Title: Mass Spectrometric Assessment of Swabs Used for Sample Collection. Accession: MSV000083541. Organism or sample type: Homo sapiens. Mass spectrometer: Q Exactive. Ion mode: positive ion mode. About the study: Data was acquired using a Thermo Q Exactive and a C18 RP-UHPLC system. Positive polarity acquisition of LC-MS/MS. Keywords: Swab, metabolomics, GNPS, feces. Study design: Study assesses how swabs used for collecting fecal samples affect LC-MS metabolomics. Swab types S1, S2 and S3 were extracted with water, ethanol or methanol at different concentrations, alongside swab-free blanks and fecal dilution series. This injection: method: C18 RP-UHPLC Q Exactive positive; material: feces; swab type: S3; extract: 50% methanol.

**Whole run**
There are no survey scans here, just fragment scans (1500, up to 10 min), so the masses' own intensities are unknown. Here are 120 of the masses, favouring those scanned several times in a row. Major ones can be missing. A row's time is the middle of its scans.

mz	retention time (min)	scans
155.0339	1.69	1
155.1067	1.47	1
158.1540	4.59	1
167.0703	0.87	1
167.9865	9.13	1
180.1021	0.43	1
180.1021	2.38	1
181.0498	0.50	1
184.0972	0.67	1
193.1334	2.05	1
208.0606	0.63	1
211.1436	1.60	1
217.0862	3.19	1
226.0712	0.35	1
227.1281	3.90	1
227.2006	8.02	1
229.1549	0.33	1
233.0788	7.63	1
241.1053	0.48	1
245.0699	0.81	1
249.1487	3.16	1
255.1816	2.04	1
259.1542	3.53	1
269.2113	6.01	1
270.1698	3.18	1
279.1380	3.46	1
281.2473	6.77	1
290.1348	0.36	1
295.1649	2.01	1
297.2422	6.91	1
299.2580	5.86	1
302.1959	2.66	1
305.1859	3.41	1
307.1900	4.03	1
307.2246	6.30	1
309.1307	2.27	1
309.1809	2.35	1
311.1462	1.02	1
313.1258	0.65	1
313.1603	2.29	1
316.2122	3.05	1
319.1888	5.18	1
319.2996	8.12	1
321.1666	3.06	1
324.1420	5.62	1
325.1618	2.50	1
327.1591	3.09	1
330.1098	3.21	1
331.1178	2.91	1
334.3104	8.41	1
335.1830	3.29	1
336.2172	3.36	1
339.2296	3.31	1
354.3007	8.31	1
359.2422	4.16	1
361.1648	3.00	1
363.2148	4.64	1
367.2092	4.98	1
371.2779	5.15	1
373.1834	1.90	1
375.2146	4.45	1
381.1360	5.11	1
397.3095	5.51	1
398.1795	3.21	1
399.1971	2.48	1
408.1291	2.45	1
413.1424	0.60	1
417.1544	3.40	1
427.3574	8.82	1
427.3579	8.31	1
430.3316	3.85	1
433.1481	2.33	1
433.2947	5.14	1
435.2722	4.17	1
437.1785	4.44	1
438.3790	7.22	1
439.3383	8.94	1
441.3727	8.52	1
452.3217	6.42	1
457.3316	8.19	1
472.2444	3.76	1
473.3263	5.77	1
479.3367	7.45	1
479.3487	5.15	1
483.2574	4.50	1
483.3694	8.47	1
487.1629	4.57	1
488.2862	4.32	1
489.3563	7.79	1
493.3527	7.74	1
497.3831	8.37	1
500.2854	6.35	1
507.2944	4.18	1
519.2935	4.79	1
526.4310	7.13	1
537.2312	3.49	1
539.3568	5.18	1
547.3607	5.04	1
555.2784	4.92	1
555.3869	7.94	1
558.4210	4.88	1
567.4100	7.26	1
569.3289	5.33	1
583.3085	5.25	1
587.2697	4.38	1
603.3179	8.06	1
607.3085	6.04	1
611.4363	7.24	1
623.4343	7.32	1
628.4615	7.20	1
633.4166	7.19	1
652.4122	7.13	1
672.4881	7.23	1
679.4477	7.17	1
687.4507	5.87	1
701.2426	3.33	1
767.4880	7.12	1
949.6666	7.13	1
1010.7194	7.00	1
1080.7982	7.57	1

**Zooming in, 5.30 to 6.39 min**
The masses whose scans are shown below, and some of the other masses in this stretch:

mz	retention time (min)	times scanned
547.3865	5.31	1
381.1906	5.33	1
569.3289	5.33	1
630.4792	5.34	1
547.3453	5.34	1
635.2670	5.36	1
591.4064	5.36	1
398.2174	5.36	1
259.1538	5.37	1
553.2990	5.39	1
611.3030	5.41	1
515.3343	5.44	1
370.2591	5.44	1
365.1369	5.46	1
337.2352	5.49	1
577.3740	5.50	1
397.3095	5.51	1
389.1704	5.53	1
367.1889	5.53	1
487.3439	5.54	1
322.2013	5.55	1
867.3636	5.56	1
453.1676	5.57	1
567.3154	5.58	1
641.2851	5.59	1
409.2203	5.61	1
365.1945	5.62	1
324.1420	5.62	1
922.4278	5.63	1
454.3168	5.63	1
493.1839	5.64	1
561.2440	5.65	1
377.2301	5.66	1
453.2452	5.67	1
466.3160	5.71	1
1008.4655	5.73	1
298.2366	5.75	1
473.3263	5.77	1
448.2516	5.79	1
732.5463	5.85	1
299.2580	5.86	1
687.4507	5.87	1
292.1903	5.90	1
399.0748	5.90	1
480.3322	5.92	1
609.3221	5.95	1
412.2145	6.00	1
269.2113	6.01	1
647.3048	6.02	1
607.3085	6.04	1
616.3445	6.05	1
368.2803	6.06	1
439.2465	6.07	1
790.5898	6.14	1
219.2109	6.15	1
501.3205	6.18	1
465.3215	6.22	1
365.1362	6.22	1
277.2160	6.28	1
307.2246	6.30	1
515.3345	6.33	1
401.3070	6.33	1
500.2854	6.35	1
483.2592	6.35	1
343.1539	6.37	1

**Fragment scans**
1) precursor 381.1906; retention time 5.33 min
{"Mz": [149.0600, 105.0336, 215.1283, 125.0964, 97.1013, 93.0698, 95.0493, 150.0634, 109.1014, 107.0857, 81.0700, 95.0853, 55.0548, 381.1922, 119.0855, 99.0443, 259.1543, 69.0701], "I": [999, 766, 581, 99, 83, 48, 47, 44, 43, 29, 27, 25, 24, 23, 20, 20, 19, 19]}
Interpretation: C20H29O7+; most likely C20H28O7 as [M+H]+. No structure assigned.
Structure candidates for C20H28O7 [M+H]+, most likely first:
O=C(O)CCCCCCCC(=O)OCCOCCOC(=O)c1ccccc1 (in silico) (20%)
other (80%)
Annotated peaks:
m/z 93.0698 C7H9+
m/z 95.0493 C6H7O+
m/z 97.1013 C7H13+
m/z 105.0336 C7H5O+
m/z 109.1014 C8H13+
m/z 125.0964 C8H13O+
m/z 149.0600 C9H9O2+
m/z 215.1283 C11H19O4+
m/z 381.1922 precursor

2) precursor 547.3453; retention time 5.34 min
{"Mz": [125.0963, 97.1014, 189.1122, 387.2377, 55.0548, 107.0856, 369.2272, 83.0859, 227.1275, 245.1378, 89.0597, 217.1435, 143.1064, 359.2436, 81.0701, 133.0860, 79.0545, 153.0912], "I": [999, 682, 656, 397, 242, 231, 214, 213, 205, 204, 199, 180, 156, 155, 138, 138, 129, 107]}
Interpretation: C28H51O10+; most likely C28H50O10 as [M+H]+. No structure assigned.
Annotated peaks:
m/z 55.0548 C4H7+
m/z 79.0545 C6H7+
m/z 81.0701 C6H9+
m/z 83.0859 C6H11+
m/z 89.0597 C4H9O2+
m/z 97.1014 C7H13+
m/z 107.0856 C8H11+
m/z 125.0963 C8H13O+
m/z 133.0860 C6H13O3+
m/z 143.1064 C8H15O2+
m/z 153.0912 C9H13O2+
m/z 189.1122 C9H17O4+
m/z 217.1435 C11H21O4+
m/z 227.1275 C12H19O4+
m/z 245.1378 C12H21O5+
m/z 359.2436 C19H35O6+
m/z 369.2272 C20H33O6+
m/z 387.2377 C20H35O7+

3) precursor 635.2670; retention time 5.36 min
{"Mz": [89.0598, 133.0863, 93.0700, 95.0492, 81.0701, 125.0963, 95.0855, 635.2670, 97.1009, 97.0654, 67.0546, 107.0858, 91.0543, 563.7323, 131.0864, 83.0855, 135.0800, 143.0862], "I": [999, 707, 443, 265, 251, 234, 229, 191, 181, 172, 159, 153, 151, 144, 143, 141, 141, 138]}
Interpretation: By mass alone: 143.0862 C11H11+, 133.0863 C6H13O3+, 125.0963 C8H13O+, 107.0858 C8H11+, 97.1009 C7H13+, 97.0654 C6H9O+, 95.0855 C7H11+, 95.0492 C6H7O+, 93.0700 C7H9+, 91.0543 C7H7+, 89.0598 C4H9O2+, 83.0855 C6H11+, 81.0701 C6H9+, 67.0546 C5H7+. Often a marker: 133.0863 (polyethylene glycol unit), 91.0543 (benzyl or tropylium), 89.0598 (polyethylene glycol unit); isomers are possible. Formula candidates: C30H44NaO13+ 0.16; C32H43O13+ 0.11.

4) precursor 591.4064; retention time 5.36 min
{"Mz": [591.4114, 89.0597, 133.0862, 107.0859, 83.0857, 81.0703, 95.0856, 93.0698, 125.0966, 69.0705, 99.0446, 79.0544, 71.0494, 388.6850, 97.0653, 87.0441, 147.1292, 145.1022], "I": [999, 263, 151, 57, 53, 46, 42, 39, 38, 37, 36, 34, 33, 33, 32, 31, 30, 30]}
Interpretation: Tentatively CCCCCCCCCCCOCCOCCOCCOCCOCCOCCOCCOCCOCCO or a related isomer (C29H60O10, [M+Na]+). Another ion of the same compound would help confirm this.
Annotated peaks:
m/z 69.0705 C5H9+
m/z 71.0494 C4H7O+
m/z 79.0544 C6H7+
m/z 81.0703 C6H9+
m/z 83.0857 C6H11+
m/z 87.0441 C4H7O2+
m/z 89.0597 C4H9O2+
m/z 93.0698 C7H9+
m/z 95.0856 C7H11+
m/z 97.0653 C6H9O+
m/z 99.0446 C5H7O2+
m/z 107.0859 C8H11+
m/z 125.0966 C8H13O+
m/z 133.0862 C6H13O3+
m/z 145.1022 C11H13+
m/z 591.4114 precursor

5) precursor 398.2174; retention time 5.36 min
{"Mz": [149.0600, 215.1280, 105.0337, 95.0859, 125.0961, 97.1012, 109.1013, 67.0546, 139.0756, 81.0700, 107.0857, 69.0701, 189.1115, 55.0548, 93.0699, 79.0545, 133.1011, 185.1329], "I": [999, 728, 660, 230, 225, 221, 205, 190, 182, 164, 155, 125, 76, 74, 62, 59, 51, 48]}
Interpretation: Comes out with scan 1, and together they fit one molecule, C20H28O7, as [M+H]+ there and [M+NH4]+ here. So this ion is probably C20H32NO7+.
Structure candidates for C20H28O7 [M+NH4]+, most likely first:
O=C(O)CCCCCCCC(=O)OCCOCCOC(=O)c1ccccc1 (in silico) (20%)
other (80%)
Annotated peaks:
m/z 55.0548 C4H7+
m/z 67.0546 C5H7+
m/z 69.0701 C5H9+
m/z 79.0545 C6H7+
m/z 81.0700 C6H9+
m/z 93.0699 C7H9+
m/z 95.0859 C7H11+
m/z 97.1012 C7H13+
m/z 105.0337 C7H5O+
m/z 107.0857 C8H11+
m/z 109.1013 C8H13+
m/z 125.0961 C8H13O+
m/z 133.1011 C10H13+
m/z 139.0756 C8H11O2+
m/z 149.0600 C9H9O2+
m/z 185.1329 C14H17+
m/z 189.1115 C9H17O4+
m/z 215.1280 C11H19O4+

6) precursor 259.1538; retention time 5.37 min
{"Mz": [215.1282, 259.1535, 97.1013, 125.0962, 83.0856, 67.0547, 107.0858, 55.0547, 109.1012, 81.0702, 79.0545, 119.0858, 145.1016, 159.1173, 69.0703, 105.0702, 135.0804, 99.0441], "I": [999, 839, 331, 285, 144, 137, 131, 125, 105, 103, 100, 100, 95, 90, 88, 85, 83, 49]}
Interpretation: Ion formula probably C13H23O5+.
Structure candidates, most likely first:
9-[2-(2-hydroxyethoxy)ethoxy]-9-oxononanoic acid, O=C(O)CCCCCCCC(=O)OCCOCCO as [M+H-H2O]+ (9%)
bis(2-hydroxyethyl) nonanedioate, O=C(CCCCCCCC(=O)OCCO)OCCO as [M+H-H2O]+ (7%)
1,4,7-trioxacyclohexadecane-8,16-dione, O=C1CCCCCCCC(=O)OCCOCCO1 as [M+H]+ (4%)
other (80%)
Annotated peaks:
m/z 55.0547 C4H7+
m/z 67.0547 C5H7+
m/z 69.0703 C5H9+
m/z 79.0545 C6H7+
m/z 81.0702 C6H9+
m/z 83.0856 C6H11+
m/z 97.1013 C7H13+
m/z 99.0441 C5H7O2+
m/z 105.0702 C8H9+
m/z 107.0858 C8H11+
m/z 109.1012 C8H13+
m/z 119.0858 C9H11+
m/z 125.0962 C8H13O+
m/z 135.0804 C9H11O+
m/z 145.1016 C11H13+
m/z 159.1173 C12H15+
m/z 215.1282 C11H19O4+ (loss of C2H4O)
m/z 259.1535 precursor

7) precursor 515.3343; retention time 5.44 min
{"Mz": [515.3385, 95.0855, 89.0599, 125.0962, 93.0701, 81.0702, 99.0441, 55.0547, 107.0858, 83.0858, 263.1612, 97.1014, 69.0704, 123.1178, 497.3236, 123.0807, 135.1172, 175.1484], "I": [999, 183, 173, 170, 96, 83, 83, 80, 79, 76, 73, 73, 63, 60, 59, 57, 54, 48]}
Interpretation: Neutral losses: H2O to 497.3236. By mass alone: 135.1172 C10H15+, 125.0962 C8H13O+, 123.0807 C8H11O+, 107.0858 C8H11+, 99.0441 C5H7O2+, 97.1014 C7H13+, 95.0855 C7H11+, 93.0701 C7H9+, 89.0599 C4H9O2+, 83.0858 C6H11+, 81.0702 C6H9+, 69.0704 C5H9+, 55.0547 C4H7+. Often a marker: 89.0599 (polyethylene glycol unit); isomers are possible. Formula candidates: C29H48NaO6+ 0.44; C26H47N2O8+ 0.12.

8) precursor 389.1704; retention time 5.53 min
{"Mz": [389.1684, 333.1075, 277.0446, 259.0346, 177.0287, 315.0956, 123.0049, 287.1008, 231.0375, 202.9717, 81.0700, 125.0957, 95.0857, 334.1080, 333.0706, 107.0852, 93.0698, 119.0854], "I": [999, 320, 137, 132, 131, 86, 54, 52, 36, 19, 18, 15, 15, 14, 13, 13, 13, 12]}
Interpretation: C16H31NaO7P+; most likely C16H31O7P as [M+Na]+. No structure assigned.
Annotated peaks:
m/z 81.0700 C6H9+
m/z 93.0698 C7H9+
m/z 95.0857 C7H11+
m/z 107.0852 C8H11+
m/z 123.0049 C4H4NaO3+
m/z 125.0957 C8H13O+
m/z 177.0287 C4H11NaO4P+
m/z 202.9717 C4H5NaO6P+
m/z 259.0346 C8H13NaO6P+
m/z 277.0446 C8H15NaO7P+
m/z 333.1075 C12H23NaO7P+ (loss of C4H8)
m/z 389.1684 precursor

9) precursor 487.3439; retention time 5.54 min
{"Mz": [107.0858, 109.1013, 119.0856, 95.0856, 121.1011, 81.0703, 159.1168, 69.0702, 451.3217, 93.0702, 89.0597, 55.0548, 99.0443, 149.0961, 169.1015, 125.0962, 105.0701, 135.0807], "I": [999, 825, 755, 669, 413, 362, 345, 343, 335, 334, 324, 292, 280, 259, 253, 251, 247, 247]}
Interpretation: By mass alone: 169.1015 C13H13+, 159.1168 C12H15+, 149.0961 C10H13O+, 135.0807 C9H11O+, 125.0962 C8H13O+, 121.1011 C9H13+, 119.0856 C9H11+, 109.1013 C8H13+, 107.0858 C8H11+, 105.0701 C8H9+, 99.0443 C5H7O2+, 95.0856 C7H11+, 93.0702 C7H9+, 89.0597 C4H9O2+, 81.0703 C6H9+, 69.0702 C5H9+, 55.0548 C4H7+. Often a marker: 89.0597 (polyethylene glycol unit); isomers are possible. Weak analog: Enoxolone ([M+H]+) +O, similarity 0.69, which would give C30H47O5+.

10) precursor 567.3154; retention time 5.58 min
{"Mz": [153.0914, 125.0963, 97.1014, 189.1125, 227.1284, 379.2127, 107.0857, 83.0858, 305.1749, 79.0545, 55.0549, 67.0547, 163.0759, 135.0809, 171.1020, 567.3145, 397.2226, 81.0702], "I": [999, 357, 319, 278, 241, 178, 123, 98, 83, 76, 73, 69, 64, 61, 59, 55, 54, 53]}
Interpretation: Ion formula probably C30H47O10+. Another ion of the same compound would help confirm this.
Annotated peaks:
m/z 55.0549 C4H7+
m/z 67.0547 C5H7+
m/z 79.0545 C6H7+
m/z 81.0702 C6H9+
m/z 83.0858 C6H11+
m/z 97.1014 C7H13+
m/z 107.0857 C8H11+
m/z 125.0963 C8H13O+
m/z 135.0809 C9H11O+
m/z 153.0914 C9H13O2+
m/z 163.0759 C10H11O2+
m/z 171.1020 C9H15O3+
m/z 189.1125 C9H17O4+
m/z 227.1284 C12H19O4+
m/z 305.1749 C18H25O4+
m/z 379.2127 C21H31O6+
m/z 397.2226 C21H33O7+
m/z 567.3145 precursor

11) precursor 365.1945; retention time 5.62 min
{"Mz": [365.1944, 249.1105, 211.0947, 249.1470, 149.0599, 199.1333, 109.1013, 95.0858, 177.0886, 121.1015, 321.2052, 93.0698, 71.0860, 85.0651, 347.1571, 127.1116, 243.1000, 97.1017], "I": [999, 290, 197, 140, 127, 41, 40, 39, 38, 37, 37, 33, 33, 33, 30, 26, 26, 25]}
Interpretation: Reads as metal adduct ion.

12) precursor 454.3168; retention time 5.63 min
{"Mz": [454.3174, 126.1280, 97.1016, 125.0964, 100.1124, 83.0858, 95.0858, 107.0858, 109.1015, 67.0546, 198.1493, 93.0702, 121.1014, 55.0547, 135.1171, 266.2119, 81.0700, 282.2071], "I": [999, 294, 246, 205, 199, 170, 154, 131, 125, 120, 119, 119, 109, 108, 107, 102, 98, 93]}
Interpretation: Ion formula probably C25H44NO6+.
Annotated peaks:
m/z 55.0547 C4H7+
m/z 67.0546 C5H7+
m/z 81.0700 C6H9+
m/z 83.0858 C6H11+
m/z 93.0702 C7H9+
m/z 95.0858 C7H11+
m/z 97.1016 C7H13+
m/z 100.1124 C6H14N+
m/z 107.0858 C8H11+
m/z 109.1015 C8H13+
m/z 121.1014 C9H13+
m/z 125.0964 C8H13O+
m/z 126.1280 C8H16N+
m/z 135.1171 C10H15+
m/z 198.1493 C11H20NO2+
m/z 266.2119 C16H28NO2+
m/z 282.2071 C16H28NO3+
m/z 454.3174 precursor

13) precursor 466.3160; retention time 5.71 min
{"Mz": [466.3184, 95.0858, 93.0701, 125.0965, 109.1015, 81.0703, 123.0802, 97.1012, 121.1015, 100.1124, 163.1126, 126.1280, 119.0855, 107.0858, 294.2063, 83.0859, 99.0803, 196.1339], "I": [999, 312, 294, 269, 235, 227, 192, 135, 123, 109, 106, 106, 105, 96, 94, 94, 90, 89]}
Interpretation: The ion is C26H44NO6+.
Annotated peaks:
m/z 81.0703 C6H9+
m/z 83.0859 C6H11+
m/z 93.0701 C7H9+
m/z 95.0858 C7H11+
m/z 97.1012 C7H13+
m/z 99.0803 C6H11O+
m/z 100.1124 C6H14N+
m/z 107.0858 C8H11+
m/z 109.1015 C8H13+
m/z 119.0855 C9H11+
m/z 121.1015 C9H13+
m/z 123.0802 C8H11O+
m/z 125.0965 C8H13O+
m/z 126.1280 C8H16N+
m/z 163.1126 C11H15O+
m/z 196.1339 C11H18NO2+
m/z 294.2063 C17H28NO3+
m/z 466.3184 precursor

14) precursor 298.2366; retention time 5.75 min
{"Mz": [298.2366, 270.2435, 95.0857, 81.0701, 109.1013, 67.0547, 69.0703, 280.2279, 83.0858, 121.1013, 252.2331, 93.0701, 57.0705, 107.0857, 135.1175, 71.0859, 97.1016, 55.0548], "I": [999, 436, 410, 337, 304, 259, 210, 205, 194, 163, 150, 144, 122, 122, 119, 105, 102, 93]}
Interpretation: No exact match. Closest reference: 8-hydroxy-8-(3-octyloxiran-2-yl)octanoic acid, CCCCCCCCC1OC1C(O)CCCCCCC(=O)O ([M+H-H2O]+ 297.2424), shifted by +0.9952 (+N -CH). That gives C17H32NO3+. The formula is firmer than the structure.
Annotated peaks:
m/z 55.0548 C4H7+
m/z 57.0705 C4H9+
m/z 67.0547 C5H7+
m/z 69.0703 C5H9+
m/z 71.0859 C5H11+
m/z 81.0701 C6H9+
m/z 83.0858 C6H11+
m/z 93.0701 C7H9+
m/z 95.0857 C7H11+
m/z 97.1016 C7H13+
m/z 107.0857 C8H11+
m/z 109.1013 C8H13+
m/z 121.1013 C9H13+
m/z 135.1175 C10H15+
m/z 252.2331 C16H30NO+ (loss of CH2O2)
m/z 280.2279 C17H30NO2+ (loss of H2O)
m/z 298.2366 precursor

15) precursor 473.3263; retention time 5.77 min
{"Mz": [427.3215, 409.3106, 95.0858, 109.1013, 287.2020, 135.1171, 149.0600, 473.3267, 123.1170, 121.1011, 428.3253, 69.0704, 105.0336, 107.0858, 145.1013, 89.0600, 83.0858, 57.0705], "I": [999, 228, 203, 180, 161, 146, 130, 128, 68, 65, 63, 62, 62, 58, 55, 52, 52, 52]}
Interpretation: The ion is C29H45O5+.
Annotated peaks:
m/z 57.0705 C4H9+
m/z 69.0704 C5H9+
m/z 83.0858 C6H11+
m/z 95.0858 C7H11+
m/z 105.0336 C7H5O+
m/z 107.0858 C8H11+
m/z 109.1013 C8H13+
m/z 121.1011 C9H13+
m/z 123.1170 C9H15+
m/z 135.1171 C10H15+
m/z 145.1013 C11H13+
m/z 149.0600 C9H9O2+
m/z 287.2020 C19H27O2+
m/z 409.3106 C28H41O2+ (loss of CH2O2 + H2O)
m/z 427.3215 C28H43O3+ (loss of CH2O2)
m/z 473.3267 precursor

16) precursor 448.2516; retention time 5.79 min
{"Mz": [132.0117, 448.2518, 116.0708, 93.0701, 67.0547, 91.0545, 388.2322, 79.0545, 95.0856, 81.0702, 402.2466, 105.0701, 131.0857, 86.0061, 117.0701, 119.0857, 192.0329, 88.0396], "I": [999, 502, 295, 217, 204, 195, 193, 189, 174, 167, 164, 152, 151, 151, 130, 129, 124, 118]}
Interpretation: Ion C25H38NO4S+; neutral C25H37NO4S, RDBE 8; structure open.
Annotated peaks:
m/z 67.0547 C5H7+
m/z 79.0545 C6H7+
m/z 81.0702 C6H9+
m/z 86.0061 C3H4NS+
m/z 88.0396 C3H6NO2+
m/z 91.0545 C7H7+
m/z 93.0701 C7H9+
m/z 95.0856 C7H11+
m/z 105.0701 C8H9+
m/z 116.0708 C5H10NO2+
m/z 117.0701 C9H9+
m/z 119.0857 C9H11+
m/z 131.0857 C10H11+
m/z 132.0117 C4H6NO2S+
m/z 192.0329 C6H10NO4S+
m/z 388.2322 C23H34NO2S+ (loss of C2H4O2)
m/z 402.2466 C24H36NO2S+ (loss of CH2O2)
m/z 448.2518 precursor

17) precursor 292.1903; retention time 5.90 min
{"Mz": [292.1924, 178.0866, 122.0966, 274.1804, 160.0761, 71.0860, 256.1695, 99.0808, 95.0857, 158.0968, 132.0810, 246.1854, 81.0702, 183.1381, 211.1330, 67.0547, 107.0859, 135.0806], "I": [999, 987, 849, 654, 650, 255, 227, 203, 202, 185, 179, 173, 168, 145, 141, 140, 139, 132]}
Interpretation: C17H26NO3+; most likely C17H25NO3 as [M+H]+. No structure assigned.
Annotated peaks:
m/z 67.0547 C5H7+
m/z 71.0860 C5H11+
m/z 81.0702 C6H9+
m/z 95.0857 C7H11+
m/z 99.0808 C6H11O+
m/z 107.0859 C8H11+
m/z 122.0966 C8H12N+
m/z 132.0810 C9H10N+
m/z 135.0806 C9H11O+
m/z 158.0968 C11H12N+
m/z 160.0761 C10H10NO+
m/z 178.0866 C10H12NO2+
m/z 183.1381 C11H19O2+
m/z 211.1330 C12H19O3+ (loss of C5H7N)
m/z 246.1854 C16H24NO+ (loss of CH2O2)
m/z 256.1695 C17H22NO+ (loss of 2 H2O)
m/z 274.1804 C17H24NO2+ (loss of H2O)
m/z 292.1924 precursor

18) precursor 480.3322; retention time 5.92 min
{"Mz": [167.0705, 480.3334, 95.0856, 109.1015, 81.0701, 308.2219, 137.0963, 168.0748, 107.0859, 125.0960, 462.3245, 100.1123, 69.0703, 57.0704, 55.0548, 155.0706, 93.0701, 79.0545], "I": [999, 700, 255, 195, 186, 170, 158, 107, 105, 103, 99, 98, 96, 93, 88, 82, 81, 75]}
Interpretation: The ion is C27H46NO6+.
Annotated peaks:
m/z 55.0548 C4H7+
m/z 57.0704 C4H9+
m/z 69.0703 C5H9+
m/z 79.0545 C6H7+
m/z 81.0701 C6H9+
m/z 93.0701 C7H9+
m/z 95.0856 C7H11+
m/z 100.1123 C6H14N+
m/z 107.0859 C8H11+
m/z 109.1015 C8H13+
m/z 125.0960 C8H13O+
m/z 137.0963 C9H13O+
m/z 155.0706 C8H11O3+
m/z 167.0705 C9H11O3+
m/z 308.2219 C18H30NO3+
m/z 480.3334 precursor

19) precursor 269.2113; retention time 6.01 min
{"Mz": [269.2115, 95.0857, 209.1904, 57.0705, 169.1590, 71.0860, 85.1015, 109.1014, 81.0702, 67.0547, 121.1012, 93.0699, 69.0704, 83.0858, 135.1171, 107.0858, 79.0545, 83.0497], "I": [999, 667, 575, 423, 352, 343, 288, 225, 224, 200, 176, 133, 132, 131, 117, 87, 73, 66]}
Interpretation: The ion is C16H29O3+.
Annotated peaks:
m/z 57.0705 C4H9+
m/z 67.0547 C5H7+
m/z 69.0704 C5H9+
m/z 71.0860 C5H11+
m/z 79.0545 C6H7+
m/z 81.0702 C6H9+
m/z 83.0497 C5H7O+
m/z 83.0858 C6H11+
m/z 85.1015 C6H13+
m/z 93.0699 C7H9+
m/z 95.0857 C7H11+
m/z 107.0858 C8H11+
m/z 109.1014 C8H13+
m/z 121.1012 C9H13+
m/z 135.1171 C10H15+
m/z 169.1590 C11H21O+
m/z 209.1904 C14H25O+ (loss of C2H4O2)
m/z 269.2115 precursor

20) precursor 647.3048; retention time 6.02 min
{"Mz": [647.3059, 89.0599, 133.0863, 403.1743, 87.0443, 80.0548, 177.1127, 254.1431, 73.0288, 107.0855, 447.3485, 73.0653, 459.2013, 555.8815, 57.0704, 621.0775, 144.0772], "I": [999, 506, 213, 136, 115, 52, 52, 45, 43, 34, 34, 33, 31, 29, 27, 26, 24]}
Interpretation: By mass alone: 133.0863 C6H13O3+, 107.0855 C8H11+, 89.0599 C4H9O2+, 87.0443 C4H7O2+, 73.0653 C4H9O+, 73.0288 C3H5O2+, 57.0704 C4H9+. Often a marker: 133.0863 (polyethylene glycol unit), 89.0599 (polyethylene glycol unit); isomers are possible. Formula candidates: C34H47O12+ 0.33.

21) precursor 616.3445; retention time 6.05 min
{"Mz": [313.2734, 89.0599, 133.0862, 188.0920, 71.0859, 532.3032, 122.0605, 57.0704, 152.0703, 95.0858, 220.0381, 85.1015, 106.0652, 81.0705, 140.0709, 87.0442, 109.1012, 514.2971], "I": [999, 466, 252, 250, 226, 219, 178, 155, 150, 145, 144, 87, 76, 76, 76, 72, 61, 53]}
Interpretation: C27H55NO12P+; most likely C27H54NO12P as [M+H]+. No structure assigned. Class: Glycerophospholipids.
Structure candidates for C27H54NO12P [M+H]+, most likely first:
CCCCCCCCCCCCCCCC(=O)OCC(O)COP(=O)(O)OCCNCC1(O)OCC(O)C(O)C1O (23%)
CCCCCCCCCCCCCCCC(=O)OC(CO)COP(=O)(O)OCCNCC1(O)OCC(O)C(O)C1O (9%)
other (68%)
Annotated peaks:
m/z 57.0704 C4H9+
m/z 71.0859 C5H11+
m/z 81.0705 C6H9+
m/z 85.1015 C6H13+
m/z 87.0442 C4H7O2+
m/z 89.0599 C4H9O2+
m/z 95.0858 C7H11+
m/z 106.0652 C7H8N+
m/z 109.1012 C8H13+
m/z 122.0605 C7H8NO+
m/z 133.0862 C6H13O3+
m/z 140.0709 C7H10NO2+
m/z 152.0703 C8H10NO2+
m/z 188.0920 C8H14NO4+
m/z 220.0381 C7H11NO5P+
m/z 313.2734 C19H37O3+
m/z 532.3032 C26H47NO8P+

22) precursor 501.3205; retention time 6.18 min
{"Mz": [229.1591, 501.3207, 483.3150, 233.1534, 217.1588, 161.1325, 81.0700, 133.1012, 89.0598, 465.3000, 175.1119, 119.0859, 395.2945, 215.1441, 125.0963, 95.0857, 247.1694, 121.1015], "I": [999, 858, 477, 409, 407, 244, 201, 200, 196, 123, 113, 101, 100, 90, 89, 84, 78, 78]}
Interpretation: The ion is C30H45O6+.
Annotated peaks:
m/z 81.0700 C6H9+
m/z 95.0857 C7H11+
m/z 119.0859 C9H11+
m/z 121.1015 C9H13+
m/z 125.0963 C8H13O+
m/z 133.1012 C10H13+
m/z 161.1325 C12H17+
m/z 175.1119 C12H15O+
m/z 215.1441 C15H19O+
m/z 217.1588 C15H21O+
m/z 229.1591 C16H21O+
m/z 233.1534 C15H21O2+
m/z 247.1694 C16H23O2+
m/z 395.2945 C27H39O2+
m/z 465.3000 C30H41O4+ (loss of 2 H2O)
m/z 501.3207 precursor

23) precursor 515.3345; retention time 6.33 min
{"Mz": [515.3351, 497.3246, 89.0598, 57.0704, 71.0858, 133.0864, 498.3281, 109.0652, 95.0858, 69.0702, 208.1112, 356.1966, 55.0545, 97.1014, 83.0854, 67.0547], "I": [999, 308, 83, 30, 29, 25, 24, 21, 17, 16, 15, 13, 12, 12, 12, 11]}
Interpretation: C29H48NaO6+; most likely C29H48O6 as [M+Na]+. No structure assigned.
Annotated peaks:
m/z 55.0545 C4H7+
m/z 57.0704 C4H9+
m/z 69.0702 C5H9+
m/z 71.0858 C5H11+
m/z 95.0858 C7H11+
m/z 109.0652 C7H9O+
m/z 497.3246 C29H46NaO5+ (loss of H2O)
m/z 515.3351 precursor

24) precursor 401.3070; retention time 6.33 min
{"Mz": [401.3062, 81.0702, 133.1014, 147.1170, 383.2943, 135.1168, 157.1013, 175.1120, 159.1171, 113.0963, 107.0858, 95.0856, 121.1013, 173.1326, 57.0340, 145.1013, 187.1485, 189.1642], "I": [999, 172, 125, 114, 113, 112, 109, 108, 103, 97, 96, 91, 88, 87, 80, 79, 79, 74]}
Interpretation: The ion is C26H41O3+.
Structure candidates for C26H40O3 [M+H]+, most likely first:
CCC(=O)CCC(C)C1CCC2C3CCC4=CC(=O)CCC4(C)C3(O)CCC12C (7%)
CCC(=O)CCC(C)C1CCC2C3C(=O)C=C4CC(O)CCC4(C)C3CCC12C (in silico) (6%)
other (87%)
Annotated peaks:
m/z 57.0340 C3H5O+
m/z 81.0702 C6H9+
m/z 95.0856 C7H11+
m/z 107.0858 C8H11+
m/z 113.0963 C7H13O+
m/z 121.1013 C9H13+
m/z 133.1014 C10H13+
m/z 135.1168 C10H15+
m/z 145.1013 C11H13+
m/z 147.1170 C11H15+
m/z 157.1013 C12H13+
m/z 159.1171 C12H15+
m/z 173.1326 C13H17+
m/z 175.1120 C12H15O+
m/z 187.1485 C14H19+
m/z 189.1642 C14H21+
m/z 383.2943 C26H39O2+ (loss of H2O)
m/z 401.3062 precursor

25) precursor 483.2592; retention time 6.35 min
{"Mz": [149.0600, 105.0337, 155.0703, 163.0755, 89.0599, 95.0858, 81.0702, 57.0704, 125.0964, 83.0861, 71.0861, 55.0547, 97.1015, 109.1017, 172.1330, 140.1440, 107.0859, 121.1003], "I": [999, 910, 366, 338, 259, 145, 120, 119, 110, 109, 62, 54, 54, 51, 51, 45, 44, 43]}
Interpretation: Formula candidates: C25H39O9+ 0.88. Assuming C25H39O9+: peaks explained: 163.0755 C10H11O2+, 155.0703 C8H11O3+, 149.0600 C9H9O2+, 125.0964 C8H13O+, 109.1017 C8H13+, 107.0859 C8H11+, 105.0337 C7H5O+, 97.1015 C7H13+, 95.0858 C7H11+, 89.0599 C4H9O2+, 83.0861 C6H11+, 81.0702 C6H9+, 71.0861 C5H11+, 57.0704 C4H9+, 55.0547 C4H7+.

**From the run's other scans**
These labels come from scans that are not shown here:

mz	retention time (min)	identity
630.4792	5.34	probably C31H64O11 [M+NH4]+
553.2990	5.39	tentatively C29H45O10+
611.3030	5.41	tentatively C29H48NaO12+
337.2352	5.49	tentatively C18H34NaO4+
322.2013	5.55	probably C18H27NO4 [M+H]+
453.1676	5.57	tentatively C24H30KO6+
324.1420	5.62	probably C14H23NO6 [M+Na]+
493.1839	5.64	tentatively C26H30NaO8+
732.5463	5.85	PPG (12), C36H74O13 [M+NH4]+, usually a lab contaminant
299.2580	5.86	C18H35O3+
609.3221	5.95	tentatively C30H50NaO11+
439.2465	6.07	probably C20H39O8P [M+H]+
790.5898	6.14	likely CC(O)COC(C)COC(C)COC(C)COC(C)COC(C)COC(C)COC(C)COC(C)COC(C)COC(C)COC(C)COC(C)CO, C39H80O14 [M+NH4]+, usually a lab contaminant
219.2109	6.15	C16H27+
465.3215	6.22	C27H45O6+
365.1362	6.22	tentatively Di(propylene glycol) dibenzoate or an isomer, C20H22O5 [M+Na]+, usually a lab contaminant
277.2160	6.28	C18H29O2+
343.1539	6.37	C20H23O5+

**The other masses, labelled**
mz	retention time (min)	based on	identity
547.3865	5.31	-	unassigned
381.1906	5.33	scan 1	probably C20H28O7 [M+H]+
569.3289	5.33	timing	probably [M+Na]+ of the molecule that gives 547.3453 (C28H50O10)
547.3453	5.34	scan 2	probably C28H50O10 [M+H]+
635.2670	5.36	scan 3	unassigned
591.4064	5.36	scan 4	tentatively CCCCCCCCCCCOCCOCCOCCOCCOCCOCCOCCOCCOCCO or an isomer, C29H60O10 [M+Na]+, usually a lab contaminant
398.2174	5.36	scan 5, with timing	probably [M+NH4]+ of the molecule that gives 381.1906 (C20H28O7)
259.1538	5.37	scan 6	tentatively C13H23O5+
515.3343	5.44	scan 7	unassigned
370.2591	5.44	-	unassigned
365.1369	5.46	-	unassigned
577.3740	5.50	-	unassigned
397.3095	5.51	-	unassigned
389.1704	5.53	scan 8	probably C16H31O7P [M+Na]+
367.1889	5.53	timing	probably [M+H]+ of the molecule that gives 389.1704 (C16H31O7P)
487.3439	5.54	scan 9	unassigned
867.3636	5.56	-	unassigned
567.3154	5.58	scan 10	tentatively C30H47O10+
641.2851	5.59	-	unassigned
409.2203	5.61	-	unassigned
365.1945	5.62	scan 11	probably a metal adduct ion
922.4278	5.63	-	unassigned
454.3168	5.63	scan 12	tentatively C25H44NO6+
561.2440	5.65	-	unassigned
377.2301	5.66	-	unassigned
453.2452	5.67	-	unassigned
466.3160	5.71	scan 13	C26H44NO6+
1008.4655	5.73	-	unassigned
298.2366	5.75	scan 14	C17H32NO3+
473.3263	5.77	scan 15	C29H45O5+
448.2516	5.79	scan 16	C25H38NO4S+
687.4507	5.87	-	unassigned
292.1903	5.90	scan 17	probably C17H25NO3 [M+H]+
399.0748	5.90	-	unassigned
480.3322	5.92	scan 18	C27H46NO6+
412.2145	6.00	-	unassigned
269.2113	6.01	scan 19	C16H29O3+
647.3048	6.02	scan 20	unassigned
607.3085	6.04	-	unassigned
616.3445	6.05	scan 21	probably C27H54NO12P [M+H]+
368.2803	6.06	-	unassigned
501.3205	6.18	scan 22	C30H45O6+
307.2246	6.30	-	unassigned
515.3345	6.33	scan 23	probably C29H48O6 [M+Na]+
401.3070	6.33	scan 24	C26H41O3+
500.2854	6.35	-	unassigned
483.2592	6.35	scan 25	unassigned

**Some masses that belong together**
- At 5.33 min, 2 masses probably come from one molecule, C20H28O7: 381.1906 [M+H]+ and 398.2174 [M+NH4]+.
- At 5.34 min, 2 masses probably come from one molecule, C28H50O10: 547.3453 [M+H]+ and 569.3289 [M+Na]+.
- At 5.53 min, 2 masses probably come from one molecule, C16H31O7P: 389.1704 [M+Na]+ and 367.1889 [M+H]+.